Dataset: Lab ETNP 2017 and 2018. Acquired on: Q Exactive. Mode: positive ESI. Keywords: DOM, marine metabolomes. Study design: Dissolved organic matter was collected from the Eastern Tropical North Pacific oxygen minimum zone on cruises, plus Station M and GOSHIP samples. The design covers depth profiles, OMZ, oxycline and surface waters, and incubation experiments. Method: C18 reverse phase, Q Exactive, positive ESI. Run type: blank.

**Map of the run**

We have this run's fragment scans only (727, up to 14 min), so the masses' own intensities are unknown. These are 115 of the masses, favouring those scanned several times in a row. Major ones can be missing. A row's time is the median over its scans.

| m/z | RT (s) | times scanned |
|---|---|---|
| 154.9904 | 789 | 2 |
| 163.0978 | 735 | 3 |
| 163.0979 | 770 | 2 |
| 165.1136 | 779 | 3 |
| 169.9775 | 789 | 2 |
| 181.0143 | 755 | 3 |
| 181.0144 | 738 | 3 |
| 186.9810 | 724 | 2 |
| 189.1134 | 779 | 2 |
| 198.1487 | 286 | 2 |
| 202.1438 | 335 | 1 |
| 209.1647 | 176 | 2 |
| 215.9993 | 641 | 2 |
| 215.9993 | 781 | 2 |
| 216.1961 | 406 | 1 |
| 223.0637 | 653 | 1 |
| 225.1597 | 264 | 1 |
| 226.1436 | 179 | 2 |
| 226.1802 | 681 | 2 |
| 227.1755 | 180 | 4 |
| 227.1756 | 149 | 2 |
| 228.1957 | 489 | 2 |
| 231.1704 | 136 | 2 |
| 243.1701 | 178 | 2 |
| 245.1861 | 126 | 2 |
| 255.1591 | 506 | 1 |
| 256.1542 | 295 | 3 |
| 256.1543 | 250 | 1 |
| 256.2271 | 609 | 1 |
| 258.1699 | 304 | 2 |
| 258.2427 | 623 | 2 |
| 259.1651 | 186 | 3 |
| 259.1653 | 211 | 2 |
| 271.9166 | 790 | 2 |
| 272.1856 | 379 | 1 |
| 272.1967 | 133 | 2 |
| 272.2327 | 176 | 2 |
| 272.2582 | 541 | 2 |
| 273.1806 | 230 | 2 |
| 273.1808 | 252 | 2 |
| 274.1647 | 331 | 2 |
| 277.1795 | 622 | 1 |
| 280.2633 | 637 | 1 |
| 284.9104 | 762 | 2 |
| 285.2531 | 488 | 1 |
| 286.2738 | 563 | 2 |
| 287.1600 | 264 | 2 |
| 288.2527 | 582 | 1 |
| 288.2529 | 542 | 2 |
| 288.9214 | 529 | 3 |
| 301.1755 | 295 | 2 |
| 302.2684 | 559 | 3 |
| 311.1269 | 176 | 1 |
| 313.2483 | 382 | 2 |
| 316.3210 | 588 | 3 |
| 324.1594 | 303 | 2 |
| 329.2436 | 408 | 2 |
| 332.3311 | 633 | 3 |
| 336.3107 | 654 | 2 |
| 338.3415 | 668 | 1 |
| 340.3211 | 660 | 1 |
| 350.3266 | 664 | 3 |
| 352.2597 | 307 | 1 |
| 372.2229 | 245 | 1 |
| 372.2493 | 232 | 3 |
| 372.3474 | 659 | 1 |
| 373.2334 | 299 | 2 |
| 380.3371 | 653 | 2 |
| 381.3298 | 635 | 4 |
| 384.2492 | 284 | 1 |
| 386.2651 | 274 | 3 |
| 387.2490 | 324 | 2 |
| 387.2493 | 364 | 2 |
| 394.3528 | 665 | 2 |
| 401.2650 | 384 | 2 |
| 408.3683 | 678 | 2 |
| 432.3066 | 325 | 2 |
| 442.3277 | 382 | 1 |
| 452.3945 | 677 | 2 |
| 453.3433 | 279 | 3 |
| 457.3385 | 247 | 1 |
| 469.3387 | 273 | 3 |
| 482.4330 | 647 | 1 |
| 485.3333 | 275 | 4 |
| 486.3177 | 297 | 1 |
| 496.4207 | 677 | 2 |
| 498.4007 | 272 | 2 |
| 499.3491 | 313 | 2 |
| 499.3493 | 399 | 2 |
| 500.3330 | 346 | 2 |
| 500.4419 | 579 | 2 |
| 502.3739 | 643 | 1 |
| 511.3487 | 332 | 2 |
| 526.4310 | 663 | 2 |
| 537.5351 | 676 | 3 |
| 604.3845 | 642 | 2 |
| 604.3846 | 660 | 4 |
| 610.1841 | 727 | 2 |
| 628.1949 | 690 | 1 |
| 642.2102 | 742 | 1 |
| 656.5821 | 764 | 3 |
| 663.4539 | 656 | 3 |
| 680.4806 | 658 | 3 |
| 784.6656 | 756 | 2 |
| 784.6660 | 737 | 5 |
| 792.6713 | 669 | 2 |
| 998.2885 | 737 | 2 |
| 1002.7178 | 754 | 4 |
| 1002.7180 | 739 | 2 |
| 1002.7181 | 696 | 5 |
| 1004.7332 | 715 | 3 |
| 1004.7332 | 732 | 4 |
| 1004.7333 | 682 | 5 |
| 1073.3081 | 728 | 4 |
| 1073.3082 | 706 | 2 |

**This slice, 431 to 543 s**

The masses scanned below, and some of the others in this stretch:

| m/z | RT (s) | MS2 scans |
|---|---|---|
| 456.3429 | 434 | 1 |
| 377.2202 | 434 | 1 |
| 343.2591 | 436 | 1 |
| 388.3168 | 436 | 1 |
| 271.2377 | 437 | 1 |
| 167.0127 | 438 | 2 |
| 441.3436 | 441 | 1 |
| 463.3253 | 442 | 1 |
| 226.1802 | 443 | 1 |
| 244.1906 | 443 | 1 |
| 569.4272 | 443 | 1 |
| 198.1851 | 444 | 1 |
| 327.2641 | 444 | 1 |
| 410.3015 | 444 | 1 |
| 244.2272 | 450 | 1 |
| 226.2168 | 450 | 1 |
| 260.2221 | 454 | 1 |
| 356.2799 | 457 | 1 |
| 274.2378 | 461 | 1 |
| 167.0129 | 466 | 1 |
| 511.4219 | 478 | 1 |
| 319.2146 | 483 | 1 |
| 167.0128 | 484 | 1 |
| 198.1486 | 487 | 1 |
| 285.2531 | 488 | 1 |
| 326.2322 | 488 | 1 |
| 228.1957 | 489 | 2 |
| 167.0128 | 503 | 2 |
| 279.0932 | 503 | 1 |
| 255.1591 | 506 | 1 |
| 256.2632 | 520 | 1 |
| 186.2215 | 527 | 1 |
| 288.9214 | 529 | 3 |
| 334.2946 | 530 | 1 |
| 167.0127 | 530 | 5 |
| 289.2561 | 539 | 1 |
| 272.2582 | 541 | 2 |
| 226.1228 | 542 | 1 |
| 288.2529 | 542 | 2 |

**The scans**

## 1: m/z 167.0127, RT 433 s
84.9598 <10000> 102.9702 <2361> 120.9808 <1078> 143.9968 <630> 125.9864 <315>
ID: Reads as inorganic or metal-containing ion. (p = 0.80)

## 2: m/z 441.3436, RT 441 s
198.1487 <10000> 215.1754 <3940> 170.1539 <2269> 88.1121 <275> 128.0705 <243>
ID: Ion formula probably C23H45N4O4+. (p = 0.51).
Fragment ions: m/z 170.1539 C10H20NO+; m/z 198.1487 C11H20NO2+; m/z 215.1754 C11H23N2O2+

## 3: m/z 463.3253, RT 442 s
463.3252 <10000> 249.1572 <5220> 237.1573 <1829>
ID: Composition C23H44N4NaO4+; not identified further. (p = 0.93).
Fragment ions: m/z 237.1573 C11H22N2NaO2+; m/z 249.1572 C12H22N2NaO2+; m/z 463.3252 precursor
Possible structures for C23H44N4O4 [M+Na]+ (probability): CCC(CC(C)C(=O)NCNC(=O)C(C)CC(CC)C(=O)NC(C)C)C(=O)NC(C)C, p=18%; none of these, p=82%

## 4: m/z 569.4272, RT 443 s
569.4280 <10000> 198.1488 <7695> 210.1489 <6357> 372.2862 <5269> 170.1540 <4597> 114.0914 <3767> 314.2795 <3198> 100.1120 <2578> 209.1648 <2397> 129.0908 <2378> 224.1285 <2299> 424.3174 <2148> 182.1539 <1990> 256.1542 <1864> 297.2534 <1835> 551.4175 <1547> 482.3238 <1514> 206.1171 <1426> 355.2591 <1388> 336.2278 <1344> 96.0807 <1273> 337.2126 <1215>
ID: C30H57N4O6+; most likely C30H56N4O6 as [M+H]+. No structure assigned. (p = 0.99).
Fragment ions: m/z 96.0807 C6H10N+; m/z 100.1120 C6H14N+; m/z 114.0914 C6H12NO+; m/z 129.0908 C7H13O2+; m/z 170.1540 C10H20NO+; m/z 182.1539 C11H20NO+; m/z 198.1488 C11H20NO2+; m/z 206.1171 C12H16NO2+; m/z 209.1648 C12H21N2O+; m/z 210.1489 C12H20NO2+; m/z 224.1285 C12H18NO3+; m/z 256.1542 C13H22NO4+; m/z 297.2534 C17H33N2O2+; m/z 314.2795 C17H36N3O2+; m/z 336.2278 C18H30N3O3+; m/z 337.2126 C18H29N2O4+; m/z 355.2591 C19H35N2O4+; m/z 372.2862 C19H38N3O4+; m/z 424.3174 C23H42N3O4+; m/z 482.3238 C25H44N3O6+ (loss of C5H13N); m/z 551.4175 C30H55N4O5+ (loss of H2O); m/z 569.4280 precursor

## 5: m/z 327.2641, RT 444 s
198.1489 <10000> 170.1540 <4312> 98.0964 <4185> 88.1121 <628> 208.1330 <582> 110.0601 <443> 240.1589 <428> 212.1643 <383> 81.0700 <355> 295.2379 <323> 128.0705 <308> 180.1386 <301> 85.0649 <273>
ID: C18H35N2O3+; most likely C18H34N2O3 as [M+H]+. No structure assigned. (p = 0.89).
Fragment ions: m/z 88.1121 C5H14N+; m/z 98.0964 C6H12N+; m/z 110.0601 C6H8NO+; m/z 170.1540 C10H20NO+; m/z 198.1489 C11H20NO2+; m/z 240.1589 C13H22NO3+ (loss of C5H13N)

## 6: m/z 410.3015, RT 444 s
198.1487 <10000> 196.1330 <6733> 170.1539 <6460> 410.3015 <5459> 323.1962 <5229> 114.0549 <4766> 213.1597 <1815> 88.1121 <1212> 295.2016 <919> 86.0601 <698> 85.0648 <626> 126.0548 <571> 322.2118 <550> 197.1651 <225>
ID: C22H40N3O4+; most likely C22H39N3O4 as [M+H]+. No structure assigned. (p = 0.84).
Fragment ions: m/z 85.0648 C5H9O+; m/z 86.0601 C4H8NO+; m/z 88.1121 C5H14N+; m/z 114.0549 C5H8NO2+; m/z 126.0548 C6H8NO2+; m/z 170.1539 C10H20NO+; m/z 196.1330 C11H18NO2+; m/z 198.1487 C11H20NO2+; m/z 213.1597 C11H21N2O2+; m/z 295.2016 C16H27N2O3+; m/z 322.2118 C17H28N3O3+ (loss of C5H12O); m/z 323.1962 C17H27N2O4+ (loss of C5H13N); m/z 410.3015 precursor

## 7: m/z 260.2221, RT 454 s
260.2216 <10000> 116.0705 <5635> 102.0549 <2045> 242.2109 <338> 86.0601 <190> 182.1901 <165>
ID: C14H30NO3+; most likely C14H29NO3 as [M+H]+. No structure assigned. (p = 0.90).
Fragment ions: m/z 102.0549 C4H8NO2+; m/z 116.0705 C5H10NO2+; m/z 242.2109 C14H28NO2+ (loss of H2O); m/z 260.2216 precursor

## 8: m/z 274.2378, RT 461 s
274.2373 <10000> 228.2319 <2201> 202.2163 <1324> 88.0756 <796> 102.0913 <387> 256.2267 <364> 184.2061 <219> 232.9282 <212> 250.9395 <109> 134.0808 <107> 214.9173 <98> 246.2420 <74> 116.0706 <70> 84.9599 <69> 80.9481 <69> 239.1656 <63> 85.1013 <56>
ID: C15H32NO3+; most likely C15H31NO3 as [M+H]+. No structure assigned. (p = 0.75).
Fragment ions: m/z 88.0756 C4H10NO+; m/z 102.0913 C5H12NO+; m/z 134.0808 C5H12NO3+; m/z 184.2061 C12H26N+ (loss of C3H6O3); m/z 202.2163 C12H28NO+ (loss of C3H4O2); m/z 228.2319 C14H30NO+ (loss of CH2O2); m/z 256.2267 C15H30NO2+ (loss of H2O); m/z 274.2373 precursor

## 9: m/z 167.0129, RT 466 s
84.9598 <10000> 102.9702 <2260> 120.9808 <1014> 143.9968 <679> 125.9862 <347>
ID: Reads as inorganic or metal-containing ion. (p = 0.80)

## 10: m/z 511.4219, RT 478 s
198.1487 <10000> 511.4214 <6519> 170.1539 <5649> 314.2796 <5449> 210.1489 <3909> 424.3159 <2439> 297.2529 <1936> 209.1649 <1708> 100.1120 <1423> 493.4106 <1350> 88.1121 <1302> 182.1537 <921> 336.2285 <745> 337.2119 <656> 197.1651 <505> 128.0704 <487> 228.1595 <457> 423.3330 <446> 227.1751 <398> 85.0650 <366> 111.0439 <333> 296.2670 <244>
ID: C28H55N4O4+; most likely C28H54N4O4 as [M+H]+. No structure assigned. (p = 0.97).
Fragment ions: m/z 88.1121 C5H14N+; m/z 100.1120 C6H14N+; m/z 128.0704 C6H10NO2+; m/z 170.1539 C10H20NO+; m/z 182.1537 C11H20NO+; m/z 197.1651 C11H21N2O+; m/z 198.1487 C11H20NO2+; m/z 209.1649 C12H21N2O+; m/z 210.1489 C12H20NO2+; m/z 228.1595 C12H22NO3+; m/z 297.2529 C17H33N2O2+; m/z 314.2796 C17H36N3O2+; m/z 423.3330 C23H43N4O3+ (loss of C5H12O); m/z 424.3159 C23H42N3O4+ (loss of C5H13N); m/z 493.4106 C28H53N4O3+ (loss of H2O); m/z 511.4214 precursor
Possible structures for C28H54N4O4 [M+H]+ (probability): CCCCCNC(=O)CCCCC(=O)NCCCCCCNC(=O)CCCCC(=O)NCCCCC (in silico), p=17%; none of these, p=83%

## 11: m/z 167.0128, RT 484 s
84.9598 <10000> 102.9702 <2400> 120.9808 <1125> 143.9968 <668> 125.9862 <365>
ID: Reads as inorganic or metal-containing ion. (p = 0.80)

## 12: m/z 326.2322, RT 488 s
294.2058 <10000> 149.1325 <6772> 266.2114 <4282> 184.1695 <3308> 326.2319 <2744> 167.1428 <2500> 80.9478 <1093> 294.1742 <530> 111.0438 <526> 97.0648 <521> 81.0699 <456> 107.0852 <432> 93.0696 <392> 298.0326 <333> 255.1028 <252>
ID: Composition C18H32NO4+; not identified further. (p = 1.00).
Fragment ions: m/z 81.0699 C6H9+; m/z 97.0648 C6H9O+; m/z 107.0852 C8H11+; m/z 111.0438 C6H7O2+; m/z 149.1325 C11H17+; m/z 167.1428 C11H19O+; m/z 184.1695 C11H22NO+; m/z 266.2114 C16H28NO2+ (loss of C2H4O2); m/z 294.2058 C17H28NO3+ (loss of CH4O); m/z 326.2319 precursor

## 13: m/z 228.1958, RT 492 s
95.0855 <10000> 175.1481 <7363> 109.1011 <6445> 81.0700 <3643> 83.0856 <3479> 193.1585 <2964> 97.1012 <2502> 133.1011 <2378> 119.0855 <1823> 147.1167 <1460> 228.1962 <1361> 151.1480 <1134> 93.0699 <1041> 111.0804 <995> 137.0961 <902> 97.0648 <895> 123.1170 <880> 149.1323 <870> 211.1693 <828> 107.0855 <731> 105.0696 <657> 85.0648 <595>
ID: Composition C13H26NO2+; not identified further. (p = 1.00).
Fragment ions: m/z 81.0700 C6H9+; m/z 83.0856 C6H11+; m/z 85.0648 C5H9O+; m/z 93.0699 C7H9+; m/z 95.0855 C7H11+; m/z 97.0648 C6H9O+; m/z 97.1012 C7H13+; m/z 105.0696 C8H9+; m/z 107.0855 C8H11+; m/z 109.1011 C8H13+; m/z 111.0804 C7H11O+; m/z 119.0855 C9H11+; m/z 123.1170 C9H15+; m/z 133.1011 C10H13+; m/z 147.1167 C11H15+; m/z 149.1323 C11H17+; m/z 151.1480 C11H19+ (loss of C2H7NO2); m/z 175.1481 C13H19+ (loss of 2 H2O + NH3); m/z 193.1585 C13H21O+ (loss of H2O + NH3); m/z 211.1693 C13H23O2+ (loss of NH3); m/z 228.1962 precursor

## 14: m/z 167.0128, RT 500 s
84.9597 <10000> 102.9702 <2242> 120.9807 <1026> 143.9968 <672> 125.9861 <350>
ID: Reads as inorganic or metal-containing ion. (p = 0.80)

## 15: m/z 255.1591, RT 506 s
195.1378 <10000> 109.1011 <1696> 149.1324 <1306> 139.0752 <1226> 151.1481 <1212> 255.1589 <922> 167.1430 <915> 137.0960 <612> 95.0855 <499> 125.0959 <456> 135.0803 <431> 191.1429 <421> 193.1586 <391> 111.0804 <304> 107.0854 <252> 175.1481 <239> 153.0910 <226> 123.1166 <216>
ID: Composition C14H23O4+; not identified further. (p = 0.99).
Fragment ions: m/z 95.0855 C7H11+; m/z 109.1011 C8H13+; m/z 125.0959 C8H13O+; m/z 135.0803 C9H11O+; m/z 137.0960 C9H13O+; m/z 139.0752 C8H11O2+; m/z 149.1324 C11H17+; m/z 151.1481 C11H19+; m/z 167.1430 C11H19O+ (loss of C3H4O3); m/z 191.1429 C13H19O+ (loss of CH2O2 + H2O); m/z 195.1378 C12H19O2+ (loss of C2H4O2); m/z 255.1589 precursor

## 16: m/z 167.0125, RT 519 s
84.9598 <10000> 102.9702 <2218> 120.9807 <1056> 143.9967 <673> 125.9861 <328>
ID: Reads as inorganic or metal-containing ion. (p = 0.80)

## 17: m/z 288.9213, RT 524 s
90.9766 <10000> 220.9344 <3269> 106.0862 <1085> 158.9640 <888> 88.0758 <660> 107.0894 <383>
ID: Reads as inorganic or metal-containing ion. (p = 0.80)

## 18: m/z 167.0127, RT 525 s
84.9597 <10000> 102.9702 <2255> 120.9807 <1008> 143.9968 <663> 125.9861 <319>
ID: Reads as inorganic or metal-containing ion. (p = 0.80)

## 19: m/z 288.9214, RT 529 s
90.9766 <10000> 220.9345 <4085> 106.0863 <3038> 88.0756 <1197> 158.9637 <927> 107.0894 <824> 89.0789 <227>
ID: Reads as inorganic or metal-containing ion. (p = 0.80)

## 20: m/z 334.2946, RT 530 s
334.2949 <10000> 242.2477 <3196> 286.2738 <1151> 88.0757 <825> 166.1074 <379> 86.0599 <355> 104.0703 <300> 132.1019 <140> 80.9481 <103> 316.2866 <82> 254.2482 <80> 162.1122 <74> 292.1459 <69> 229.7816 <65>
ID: Composition C18H40NO4+; not identified further. (p = 0.99).
Fragment ions: m/z 86.0599 C4H8NO+; m/z 88.0757 C4H10NO+; m/z 104.0703 C4H10NO2+; m/z 132.1019 C6H14NO2+; m/z 166.1074 C6H16NO4+; m/z 242.2477 C15H32NO+ (loss of C3H8O3); m/z 286.2738 C17H36NO2+ (loss of CH4O2); m/z 334.2949 precursor

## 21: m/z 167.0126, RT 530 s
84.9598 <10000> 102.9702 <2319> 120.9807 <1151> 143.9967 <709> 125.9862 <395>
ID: Reads as inorganic or metal-containing ion. (p = 0.80)

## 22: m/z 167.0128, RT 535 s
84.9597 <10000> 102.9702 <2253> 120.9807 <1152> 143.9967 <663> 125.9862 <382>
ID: Reads as inorganic or metal-containing ion. (p = 0.80)

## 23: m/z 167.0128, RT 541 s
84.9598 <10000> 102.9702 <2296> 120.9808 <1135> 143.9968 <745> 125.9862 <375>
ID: Reads as inorganic or metal-containing ion. (p = 0.80)

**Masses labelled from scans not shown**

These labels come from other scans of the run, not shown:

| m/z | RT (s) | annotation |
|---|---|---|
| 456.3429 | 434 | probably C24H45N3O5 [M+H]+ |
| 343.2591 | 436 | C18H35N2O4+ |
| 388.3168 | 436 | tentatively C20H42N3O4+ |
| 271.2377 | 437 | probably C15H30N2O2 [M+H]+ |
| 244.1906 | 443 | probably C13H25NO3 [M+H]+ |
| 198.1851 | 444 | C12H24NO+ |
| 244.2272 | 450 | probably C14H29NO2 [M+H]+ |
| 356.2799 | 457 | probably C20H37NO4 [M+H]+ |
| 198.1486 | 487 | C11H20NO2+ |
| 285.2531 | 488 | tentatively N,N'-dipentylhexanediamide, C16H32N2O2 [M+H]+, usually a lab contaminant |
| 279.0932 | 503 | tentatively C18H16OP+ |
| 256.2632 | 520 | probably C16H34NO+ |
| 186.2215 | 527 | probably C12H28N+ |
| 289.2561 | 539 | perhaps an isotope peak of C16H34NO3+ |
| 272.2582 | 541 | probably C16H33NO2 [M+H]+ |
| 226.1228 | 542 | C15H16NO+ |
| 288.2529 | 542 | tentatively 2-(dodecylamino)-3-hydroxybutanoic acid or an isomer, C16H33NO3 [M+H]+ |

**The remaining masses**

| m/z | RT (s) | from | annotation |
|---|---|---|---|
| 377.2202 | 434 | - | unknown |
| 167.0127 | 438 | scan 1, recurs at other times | probably an inorganic or metal-containing ion (perhaps background, or a peak's tail) |
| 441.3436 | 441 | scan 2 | tentatively C23H45N4O4+ |
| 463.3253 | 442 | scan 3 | C23H44N4NaO4+ |
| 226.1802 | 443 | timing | probably [M+H-H2O]+ of the molecule that gives 244.1906 (C13H25NO3) |
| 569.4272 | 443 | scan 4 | probably C30H56N4O6 [M+H]+ |
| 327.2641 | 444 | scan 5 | probably C18H34N2O3 [M+H]+ |
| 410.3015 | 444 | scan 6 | probably C22H39N3O4 [M+H]+ |
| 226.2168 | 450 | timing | probably [M+H-H2O]+ of the molecule that gives 244.2272 (C14H29NO2) |
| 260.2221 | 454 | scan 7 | probably C14H29NO3 [M+H]+ |
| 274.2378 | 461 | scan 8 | probably C15H31NO3 [M+H]+ |
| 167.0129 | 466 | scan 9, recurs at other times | probably an inorganic or metal-containing ion (perhaps background, or a peak's tail) |
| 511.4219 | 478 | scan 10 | probably C28H54N4O4 [M+H]+ |
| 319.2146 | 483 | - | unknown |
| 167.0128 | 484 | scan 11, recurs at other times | probably an inorganic or metal-containing ion (perhaps background, or a peak's tail) |
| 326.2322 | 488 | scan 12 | C18H32NO4+ |
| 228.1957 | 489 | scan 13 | C13H26NO2+ |
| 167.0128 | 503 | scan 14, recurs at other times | probably an inorganic or metal-containing ion (perhaps background, or a peak's tail) |
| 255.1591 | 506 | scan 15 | C14H23O4+ |
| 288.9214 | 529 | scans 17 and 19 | probably an inorganic or metal-containing ion |
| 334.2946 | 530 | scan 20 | C18H40NO4+ |
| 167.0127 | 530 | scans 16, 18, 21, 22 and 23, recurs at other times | probably an inorganic or metal-containing ion (perhaps background, or a peak's tail) |

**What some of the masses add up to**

- At 443 s, 2 masses probably come from one molecule, C13H25NO3: 244.1906 [M+H]+ and 226.1802 [M+H-H2O]+.
- At 450 s, 2 masses probably come from one molecule, C14H29NO2: 244.2272 [M+H]+ and 226.2168 [M+H-H2O]+.